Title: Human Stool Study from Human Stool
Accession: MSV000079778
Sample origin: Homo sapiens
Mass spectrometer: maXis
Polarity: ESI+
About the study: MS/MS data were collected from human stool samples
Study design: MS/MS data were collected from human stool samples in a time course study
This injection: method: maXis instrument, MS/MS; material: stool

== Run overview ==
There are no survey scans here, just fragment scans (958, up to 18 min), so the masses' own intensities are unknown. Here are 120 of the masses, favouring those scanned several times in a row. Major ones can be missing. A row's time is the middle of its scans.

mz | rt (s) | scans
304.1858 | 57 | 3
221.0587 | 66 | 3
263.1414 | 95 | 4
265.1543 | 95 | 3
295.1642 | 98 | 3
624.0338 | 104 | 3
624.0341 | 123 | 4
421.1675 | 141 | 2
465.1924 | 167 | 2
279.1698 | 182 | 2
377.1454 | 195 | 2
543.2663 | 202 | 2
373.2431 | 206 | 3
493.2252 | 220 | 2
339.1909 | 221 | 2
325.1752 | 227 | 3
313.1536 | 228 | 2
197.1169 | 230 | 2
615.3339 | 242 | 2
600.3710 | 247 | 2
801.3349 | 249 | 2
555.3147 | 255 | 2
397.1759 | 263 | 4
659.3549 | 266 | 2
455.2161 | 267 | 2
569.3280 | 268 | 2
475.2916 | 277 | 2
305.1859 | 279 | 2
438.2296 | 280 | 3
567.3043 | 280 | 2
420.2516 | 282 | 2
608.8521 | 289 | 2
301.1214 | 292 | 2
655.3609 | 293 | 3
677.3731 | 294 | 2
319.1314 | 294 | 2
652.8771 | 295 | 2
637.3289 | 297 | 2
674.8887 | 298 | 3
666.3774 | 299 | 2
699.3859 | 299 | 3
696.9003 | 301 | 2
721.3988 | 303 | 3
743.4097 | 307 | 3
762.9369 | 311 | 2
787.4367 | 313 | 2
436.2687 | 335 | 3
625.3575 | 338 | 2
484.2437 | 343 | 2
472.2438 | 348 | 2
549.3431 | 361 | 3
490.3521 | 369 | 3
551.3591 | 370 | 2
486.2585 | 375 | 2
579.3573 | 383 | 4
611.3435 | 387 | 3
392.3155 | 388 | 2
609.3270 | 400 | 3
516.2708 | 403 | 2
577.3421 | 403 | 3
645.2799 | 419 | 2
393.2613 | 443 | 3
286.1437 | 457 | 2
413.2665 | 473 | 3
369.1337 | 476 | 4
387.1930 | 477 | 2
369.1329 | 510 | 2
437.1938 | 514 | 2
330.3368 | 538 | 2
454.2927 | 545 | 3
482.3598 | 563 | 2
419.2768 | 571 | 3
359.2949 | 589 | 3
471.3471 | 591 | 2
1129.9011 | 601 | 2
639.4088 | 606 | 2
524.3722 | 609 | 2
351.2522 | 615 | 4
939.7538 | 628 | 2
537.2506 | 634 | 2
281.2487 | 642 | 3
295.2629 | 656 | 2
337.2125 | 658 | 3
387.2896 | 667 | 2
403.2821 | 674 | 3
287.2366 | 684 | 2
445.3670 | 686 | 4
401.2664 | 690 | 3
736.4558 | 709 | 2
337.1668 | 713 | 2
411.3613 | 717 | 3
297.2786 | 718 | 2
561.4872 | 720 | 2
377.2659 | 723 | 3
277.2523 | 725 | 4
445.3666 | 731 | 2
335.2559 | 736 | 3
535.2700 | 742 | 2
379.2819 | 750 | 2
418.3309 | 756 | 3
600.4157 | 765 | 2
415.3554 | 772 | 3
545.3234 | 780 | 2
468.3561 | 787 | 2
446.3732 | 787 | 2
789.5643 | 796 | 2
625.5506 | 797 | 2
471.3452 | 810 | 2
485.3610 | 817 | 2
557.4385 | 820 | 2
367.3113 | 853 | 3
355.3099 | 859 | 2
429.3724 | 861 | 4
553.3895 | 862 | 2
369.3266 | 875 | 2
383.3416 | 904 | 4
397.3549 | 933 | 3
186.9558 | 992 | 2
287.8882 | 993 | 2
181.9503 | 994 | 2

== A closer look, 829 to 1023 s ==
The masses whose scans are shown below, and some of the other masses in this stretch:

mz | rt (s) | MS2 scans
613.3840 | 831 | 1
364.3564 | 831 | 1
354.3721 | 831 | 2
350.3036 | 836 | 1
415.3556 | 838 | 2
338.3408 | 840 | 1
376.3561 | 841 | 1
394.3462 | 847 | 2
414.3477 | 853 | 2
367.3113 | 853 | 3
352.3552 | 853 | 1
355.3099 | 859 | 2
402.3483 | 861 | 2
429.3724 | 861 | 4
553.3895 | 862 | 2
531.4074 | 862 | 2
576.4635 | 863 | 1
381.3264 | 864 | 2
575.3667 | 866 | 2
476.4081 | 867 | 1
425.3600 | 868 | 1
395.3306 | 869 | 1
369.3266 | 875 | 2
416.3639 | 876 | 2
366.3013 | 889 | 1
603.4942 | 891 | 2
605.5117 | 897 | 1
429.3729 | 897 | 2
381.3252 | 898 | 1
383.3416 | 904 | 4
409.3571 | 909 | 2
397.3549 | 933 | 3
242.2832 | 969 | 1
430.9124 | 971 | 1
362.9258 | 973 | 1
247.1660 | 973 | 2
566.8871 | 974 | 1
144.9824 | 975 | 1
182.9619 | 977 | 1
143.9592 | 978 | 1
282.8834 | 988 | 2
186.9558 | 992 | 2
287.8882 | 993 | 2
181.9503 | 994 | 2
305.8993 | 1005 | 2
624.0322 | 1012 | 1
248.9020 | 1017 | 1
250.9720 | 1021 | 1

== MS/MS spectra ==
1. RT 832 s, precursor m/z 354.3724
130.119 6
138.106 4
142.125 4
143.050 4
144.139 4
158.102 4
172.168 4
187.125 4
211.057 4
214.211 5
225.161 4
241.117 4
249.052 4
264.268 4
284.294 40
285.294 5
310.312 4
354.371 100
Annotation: Ranked ion formulas (unconfirmed): C23H48NO+, score 0.17. By mass alone: 144.139 C8H18NO+.

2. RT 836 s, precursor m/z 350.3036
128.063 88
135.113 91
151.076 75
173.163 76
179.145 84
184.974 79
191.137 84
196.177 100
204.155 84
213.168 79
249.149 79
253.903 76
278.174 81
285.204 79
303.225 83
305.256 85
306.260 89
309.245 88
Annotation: Best ion formula, uncertain: C22H40NO2+. This scan alone may not settle the call.

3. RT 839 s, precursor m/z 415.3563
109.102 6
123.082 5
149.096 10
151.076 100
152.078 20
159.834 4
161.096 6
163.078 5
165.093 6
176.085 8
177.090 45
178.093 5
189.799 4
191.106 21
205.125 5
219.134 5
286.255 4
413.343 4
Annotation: Best ion formula, uncertain: C28H47O2+. This scan alone may not settle the call. Confidence 0.78.
Annotated peaks:
m/z 109.102 C8H13+
m/z 149.096 C10H13O+
m/z 151.076 C9H11O2+
m/z 161.096 C11H13O+
m/z 191.106 C12H15O2+

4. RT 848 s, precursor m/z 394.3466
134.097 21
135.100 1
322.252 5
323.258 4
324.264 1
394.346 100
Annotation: Likely DODPA, CC(C)(C)CC(C)(C)c1ccc(Nc2ccc(C(C)(C)CC(C)(C)C)cc2)cc1 (C28H43N, [M+H]+). Confidence 0.71. Likely class: Benzene and substituted derivatives.
Annotated peaks:
m/z 134.097 C9H12N+
m/z 322.252 C23H32N+ (loss of C5H12)
m/z 394.346 C28H44N+ (precursor)
Structure candidates for C28H43N [M+H]+, most likely first:
DODPA, CC(C)(C)CC(C)(C)c1ccc(Nc2ccc(C(C)(C)CC(C)(C)C)cc2)cc1 (71%)
CCCCCC(C)(C)c1ccc(Nc2ccc(C(C)(C)CCCCC)cc2)cc1 (12%)
CCC(C)(C)C(C)(C)c1ccc(Nc2ccc(C(C)(C)C(C)(C)CC)cc2)cc1 (4%)
none of these (13%)

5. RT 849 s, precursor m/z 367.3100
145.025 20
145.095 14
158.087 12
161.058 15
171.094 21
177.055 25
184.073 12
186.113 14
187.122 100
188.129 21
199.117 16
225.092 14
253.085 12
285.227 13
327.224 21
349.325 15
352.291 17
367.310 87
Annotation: No confident match or formula.

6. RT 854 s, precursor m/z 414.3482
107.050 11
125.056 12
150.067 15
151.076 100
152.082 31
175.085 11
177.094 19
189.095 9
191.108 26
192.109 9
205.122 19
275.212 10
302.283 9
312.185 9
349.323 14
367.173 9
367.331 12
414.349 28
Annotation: By mass alone: 151.076 C9H11O2+.

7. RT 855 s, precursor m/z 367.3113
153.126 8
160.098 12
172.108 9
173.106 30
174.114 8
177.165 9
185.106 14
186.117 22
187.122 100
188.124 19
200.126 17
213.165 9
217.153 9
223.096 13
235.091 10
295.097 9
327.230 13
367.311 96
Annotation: By mass alone: 160.098 C7H14NO3+.

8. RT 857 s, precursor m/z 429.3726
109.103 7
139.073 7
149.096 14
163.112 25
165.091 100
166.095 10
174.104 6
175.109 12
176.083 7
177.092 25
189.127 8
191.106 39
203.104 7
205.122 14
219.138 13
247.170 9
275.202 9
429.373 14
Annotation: Ion C29H49O2+, likely [M+H]+ of C29H48O2; structure open. Confidence 0.70. Likely class: Prenol lipids.
Annotated peaks:
m/z 149.096 C10H13O+
m/z 163.112 C11H15O+
m/z 165.091 C10H13O2+
m/z 177.092 C11H13O2+
m/z 189.127 C13H17O+
m/z 205.122 C13H17O2+
m/z 219.138 C14H19O2+
m/z 247.170 C16H23O2+
m/z 275.202 C18H27O2+
m/z 429.373 C29H49O2+ (precursor)

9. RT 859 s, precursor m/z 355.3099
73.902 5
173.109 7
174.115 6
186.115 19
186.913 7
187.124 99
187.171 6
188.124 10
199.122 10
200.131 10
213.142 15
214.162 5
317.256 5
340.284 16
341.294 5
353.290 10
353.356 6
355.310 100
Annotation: Ranked ion formulas (unconfirmed): C24H39N2+, score 0.38.

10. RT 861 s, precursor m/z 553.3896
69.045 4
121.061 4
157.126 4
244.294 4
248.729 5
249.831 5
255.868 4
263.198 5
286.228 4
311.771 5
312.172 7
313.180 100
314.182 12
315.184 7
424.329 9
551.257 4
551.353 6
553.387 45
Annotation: Best ion formula, uncertain: C35H53O5+. This scan alone may not settle the call. Confidence 0.77.
Annotated peaks:
m/z 313.180 C20H25O3+
m/z 553.387 C35H53O5+ (precursor)
Structure candidates for C35H52O5 [M+H]+, most likely first:
8-Hydroxyhyperforin 8,1-hemiacetal, CC(C)=CCCC1(C)C(CC=C(C)C)CC2(CC=C(C)C)C(=O)C3(CC=C(C)C)OC2(O)C1(C(=O)C(C)C)C3=O (10%)
none of these (90%)

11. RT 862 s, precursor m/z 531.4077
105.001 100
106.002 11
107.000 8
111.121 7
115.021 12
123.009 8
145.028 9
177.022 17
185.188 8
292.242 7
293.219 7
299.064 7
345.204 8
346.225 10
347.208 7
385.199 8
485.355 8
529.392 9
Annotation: Ion C30H59O5S+, likely [M+H]+ of C30H58O5S; structure open. Confidence 0.77.
Annotated peaks:
m/z 105.001 C3H5O2S+
m/z 115.021 C5H7OS+
m/z 177.022 C6H9O4S+
Structure candidates for C30H58O5S [M+H]+, most likely first:
Didodecyl 3,3'-sulphinylbispropionate, CCCCCCCCCCCCOC(=O)CC[S+]([O-])CCC(=O)OCCCCCCCCCCCC (44%)
none of these (56%)

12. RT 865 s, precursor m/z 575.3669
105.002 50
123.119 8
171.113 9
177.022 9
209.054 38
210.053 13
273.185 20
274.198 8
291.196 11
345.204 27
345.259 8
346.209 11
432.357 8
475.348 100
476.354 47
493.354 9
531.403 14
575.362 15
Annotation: By mass alone: 171.113 C8H15N2O2+.

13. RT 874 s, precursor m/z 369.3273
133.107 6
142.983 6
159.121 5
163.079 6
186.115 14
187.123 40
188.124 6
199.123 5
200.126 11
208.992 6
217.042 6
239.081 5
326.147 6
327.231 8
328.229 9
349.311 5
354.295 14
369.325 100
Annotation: Best ion formula, uncertain: C25H41N2+. This scan alone may not settle the call.

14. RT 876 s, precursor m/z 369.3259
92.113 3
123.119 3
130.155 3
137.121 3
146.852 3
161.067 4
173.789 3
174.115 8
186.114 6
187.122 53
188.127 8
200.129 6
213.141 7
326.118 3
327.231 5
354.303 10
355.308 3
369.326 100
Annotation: Best ion formula, uncertain: C25H41N2+.

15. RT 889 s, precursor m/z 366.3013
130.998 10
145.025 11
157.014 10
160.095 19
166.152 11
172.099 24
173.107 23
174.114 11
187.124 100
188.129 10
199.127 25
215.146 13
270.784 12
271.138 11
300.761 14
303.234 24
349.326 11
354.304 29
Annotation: Unassigned.

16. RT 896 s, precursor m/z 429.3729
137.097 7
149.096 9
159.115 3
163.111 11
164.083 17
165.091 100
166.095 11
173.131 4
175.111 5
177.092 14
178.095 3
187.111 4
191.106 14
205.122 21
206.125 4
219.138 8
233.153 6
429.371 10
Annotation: Ion C29H49O2+, likely [M+H]+ of C29H48O2; structure open. Confidence 0.74. Likely class: Prenol lipids.
Annotated peaks:
m/z 137.097 C9H13O+
m/z 149.096 C10H13O+
m/z 164.083 C10H12O2+•
m/z 165.091 C10H13O2+
m/z 175.111 C12H15O+
m/z 177.092 C11H13O2+
m/z 205.122 C13H17O2+
m/z 219.138 C14H19O2+
m/z 429.371 C29H49O2+ (precursor)

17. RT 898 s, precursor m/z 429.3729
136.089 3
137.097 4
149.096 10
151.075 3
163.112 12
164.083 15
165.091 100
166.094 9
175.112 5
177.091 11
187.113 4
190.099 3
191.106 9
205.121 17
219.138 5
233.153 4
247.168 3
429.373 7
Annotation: Ion C29H49O2+, likely [M+H]+ of C29H48O2; structure open. Confidence 0.74. Likely class: Prenol lipids.
Annotated peaks:
m/z 149.096 C10H13O+
m/z 163.112 C11H15O+
m/z 164.083 C10H12O2+•
m/z 165.091 C10H13O2+
m/z 175.112 C12H15O+
m/z 177.091 C11H13O2+
m/z 191.106 C12H15O2+
m/z 219.138 C14H19O2+
m/z 233.153 C15H21O2+
m/z 429.373 C29H49O2+ (precursor)

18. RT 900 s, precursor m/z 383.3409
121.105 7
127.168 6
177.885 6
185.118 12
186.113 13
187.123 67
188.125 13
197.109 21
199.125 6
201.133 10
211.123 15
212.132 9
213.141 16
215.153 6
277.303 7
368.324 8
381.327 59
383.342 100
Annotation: Best ion formula, uncertain: C26H43N2+. This scan alone may not settle the call.

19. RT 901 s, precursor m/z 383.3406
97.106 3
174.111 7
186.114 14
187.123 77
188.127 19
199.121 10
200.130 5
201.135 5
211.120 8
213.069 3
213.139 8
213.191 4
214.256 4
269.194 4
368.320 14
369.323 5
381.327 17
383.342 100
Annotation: Best ion formula, uncertain: C26H43N2+. This scan alone may not settle the call. Confidence 0.72.
Annotated peaks:
m/z 187.123 C12H15N2+
m/z 213.139 C14H17N2+
m/z 368.320 C25H40N2+•
m/z 383.342 C26H43N2+ (precursor)

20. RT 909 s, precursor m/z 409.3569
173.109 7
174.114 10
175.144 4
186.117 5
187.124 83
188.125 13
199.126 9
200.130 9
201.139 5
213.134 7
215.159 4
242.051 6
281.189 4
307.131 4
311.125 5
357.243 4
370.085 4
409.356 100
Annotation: Ranked ion formulas (unconfirmed): C28H45N2+, score 0.10. By mass alone: 174.114 C8H16NO3+.

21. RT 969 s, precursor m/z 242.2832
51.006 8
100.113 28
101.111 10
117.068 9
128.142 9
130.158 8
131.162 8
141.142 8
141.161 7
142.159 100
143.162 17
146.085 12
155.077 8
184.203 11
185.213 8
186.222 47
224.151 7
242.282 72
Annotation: Ranked ion formulas (unconfirmed): C16H36N+, score 0.11. Losses from the precursor: C4H8 to 186.222. By mass alone: 142.159 C9H20N+, 100.113 C6H14N+.

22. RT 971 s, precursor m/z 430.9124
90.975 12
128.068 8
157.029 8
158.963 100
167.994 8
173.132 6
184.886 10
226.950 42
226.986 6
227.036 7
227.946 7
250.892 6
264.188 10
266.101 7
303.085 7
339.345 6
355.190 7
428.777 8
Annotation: Likely salt cluster ion. This scan alone may not settle the call. Confidence 0.74.

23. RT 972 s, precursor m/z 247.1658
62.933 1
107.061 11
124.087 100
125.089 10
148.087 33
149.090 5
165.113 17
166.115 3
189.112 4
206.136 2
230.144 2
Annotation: Best ion formula, uncertain: C12H19N6+. Confidence 0.74.
Annotated peaks:
m/z 107.061 C6H7N2+
m/z 124.087 C6H10N3+
m/z 148.087 C8H10N3+ (loss of C4H9N3)
m/z 165.113 C8H13N4+ (loss of C4H6N2)

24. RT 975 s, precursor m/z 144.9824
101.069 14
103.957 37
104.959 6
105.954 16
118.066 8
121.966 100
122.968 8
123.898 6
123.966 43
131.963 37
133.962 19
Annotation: Likely inorganic or metal-containing ion. Confidence 0.80.

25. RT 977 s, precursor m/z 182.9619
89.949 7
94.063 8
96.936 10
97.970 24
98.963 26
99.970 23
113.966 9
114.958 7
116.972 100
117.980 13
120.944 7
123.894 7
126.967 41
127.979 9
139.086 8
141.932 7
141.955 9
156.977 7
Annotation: Likely inorganic or metal-containing ion. Confidence 0.80.

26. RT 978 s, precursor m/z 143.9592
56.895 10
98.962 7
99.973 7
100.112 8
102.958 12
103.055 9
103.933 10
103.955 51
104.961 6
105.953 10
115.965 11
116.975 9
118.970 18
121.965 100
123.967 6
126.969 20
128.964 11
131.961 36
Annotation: Likely inorganic or metal-containing ion. Confidence 0.80.

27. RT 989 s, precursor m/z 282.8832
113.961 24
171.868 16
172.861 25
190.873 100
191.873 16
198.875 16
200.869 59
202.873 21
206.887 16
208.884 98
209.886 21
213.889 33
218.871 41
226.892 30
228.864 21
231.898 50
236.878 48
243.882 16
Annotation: Likely inorganic or metal-containing ion. This scan alone may not settle the call. Confidence 0.78.

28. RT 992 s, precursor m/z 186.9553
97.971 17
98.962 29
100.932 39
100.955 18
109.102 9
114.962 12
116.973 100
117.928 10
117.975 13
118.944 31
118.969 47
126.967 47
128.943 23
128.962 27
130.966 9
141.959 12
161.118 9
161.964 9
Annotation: Likely inorganic or metal-containing ion. This scan alone may not settle the call. Confidence 0.78.

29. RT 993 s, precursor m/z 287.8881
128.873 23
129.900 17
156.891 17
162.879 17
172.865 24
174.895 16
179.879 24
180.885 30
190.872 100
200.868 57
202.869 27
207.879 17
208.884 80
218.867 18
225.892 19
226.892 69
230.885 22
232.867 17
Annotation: Likely inorganic or metal-containing ion. Confidence 0.65.

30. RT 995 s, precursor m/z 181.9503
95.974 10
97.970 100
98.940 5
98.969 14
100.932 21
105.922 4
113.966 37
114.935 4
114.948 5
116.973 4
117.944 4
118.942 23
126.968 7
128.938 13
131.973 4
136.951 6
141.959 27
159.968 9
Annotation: Likely inorganic or metal-containing ion. Confidence 0.80.

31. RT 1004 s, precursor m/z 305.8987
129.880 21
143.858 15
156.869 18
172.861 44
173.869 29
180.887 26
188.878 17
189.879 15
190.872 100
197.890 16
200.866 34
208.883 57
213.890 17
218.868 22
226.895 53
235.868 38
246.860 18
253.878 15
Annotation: Likely inorganic or metal-containing ion. Confidence 0.65.

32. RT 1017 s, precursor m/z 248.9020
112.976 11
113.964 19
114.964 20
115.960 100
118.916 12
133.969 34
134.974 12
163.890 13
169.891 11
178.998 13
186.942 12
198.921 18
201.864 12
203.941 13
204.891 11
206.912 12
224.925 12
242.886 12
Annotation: Likely inorganic or metal-containing ion. Confidence 0.65.

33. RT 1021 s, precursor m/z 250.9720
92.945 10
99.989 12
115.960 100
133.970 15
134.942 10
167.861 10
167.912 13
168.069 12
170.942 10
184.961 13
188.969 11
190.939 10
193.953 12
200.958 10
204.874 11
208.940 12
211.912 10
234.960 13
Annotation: Likely inorganic or metal-containing ion. Confidence 0.65.

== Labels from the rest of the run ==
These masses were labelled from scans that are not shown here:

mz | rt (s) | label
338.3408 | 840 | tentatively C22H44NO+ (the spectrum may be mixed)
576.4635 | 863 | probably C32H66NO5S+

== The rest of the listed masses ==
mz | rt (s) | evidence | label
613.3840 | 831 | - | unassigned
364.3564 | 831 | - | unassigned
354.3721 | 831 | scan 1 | unassigned
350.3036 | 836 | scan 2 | tentatively C22H40NO2+
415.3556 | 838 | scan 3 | tentatively C28H47O2+
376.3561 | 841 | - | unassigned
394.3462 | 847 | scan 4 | likely DODPA, C28H43N [M+H]+, usually a lab contaminant
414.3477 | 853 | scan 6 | unassigned
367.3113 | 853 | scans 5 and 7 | unassigned
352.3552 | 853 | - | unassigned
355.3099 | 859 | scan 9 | unassigned
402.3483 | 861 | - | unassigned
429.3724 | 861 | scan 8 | probably C29H48O2 [M+H]+
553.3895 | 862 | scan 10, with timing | tentatively C35H53O5+, though it may just be [M+Na]+ of the molecule that gives 531.4074 (C30H58O5S)
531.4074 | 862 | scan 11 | probably C30H58O5S [M+H]+
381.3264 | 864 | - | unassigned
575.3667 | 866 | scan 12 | unassigned
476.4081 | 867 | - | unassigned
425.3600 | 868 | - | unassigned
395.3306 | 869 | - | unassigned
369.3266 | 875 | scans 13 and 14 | tentatively C25H41N2+
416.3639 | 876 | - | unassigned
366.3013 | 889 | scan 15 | unassigned
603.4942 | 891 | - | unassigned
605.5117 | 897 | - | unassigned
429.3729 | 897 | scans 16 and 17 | probably C29H48O2 [M+H]+
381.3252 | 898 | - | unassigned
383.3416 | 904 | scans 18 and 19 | tentatively C26H43N2+
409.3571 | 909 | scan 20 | unassigned
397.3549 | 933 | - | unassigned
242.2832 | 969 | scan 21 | unassigned
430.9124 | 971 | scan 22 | probably a salt cluster ion
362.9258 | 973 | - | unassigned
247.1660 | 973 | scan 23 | tentatively C12H19N6+
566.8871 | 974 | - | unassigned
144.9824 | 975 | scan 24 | probably an inorganic or metal-containing ion
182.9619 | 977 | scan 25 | probably an inorganic or metal-containing ion
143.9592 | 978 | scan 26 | probably an inorganic or metal-containing ion
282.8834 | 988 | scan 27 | probably an inorganic or metal-containing ion
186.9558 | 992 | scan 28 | probably an inorganic or metal-containing ion
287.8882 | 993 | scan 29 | probably an inorganic or metal-containing ion
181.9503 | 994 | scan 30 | probably an inorganic or metal-containing ion
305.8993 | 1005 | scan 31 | probably an inorganic or metal-containing ion
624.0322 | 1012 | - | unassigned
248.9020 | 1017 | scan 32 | probably an inorganic or metal-containing ion
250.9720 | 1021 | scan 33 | probably an inorganic or metal-containing ion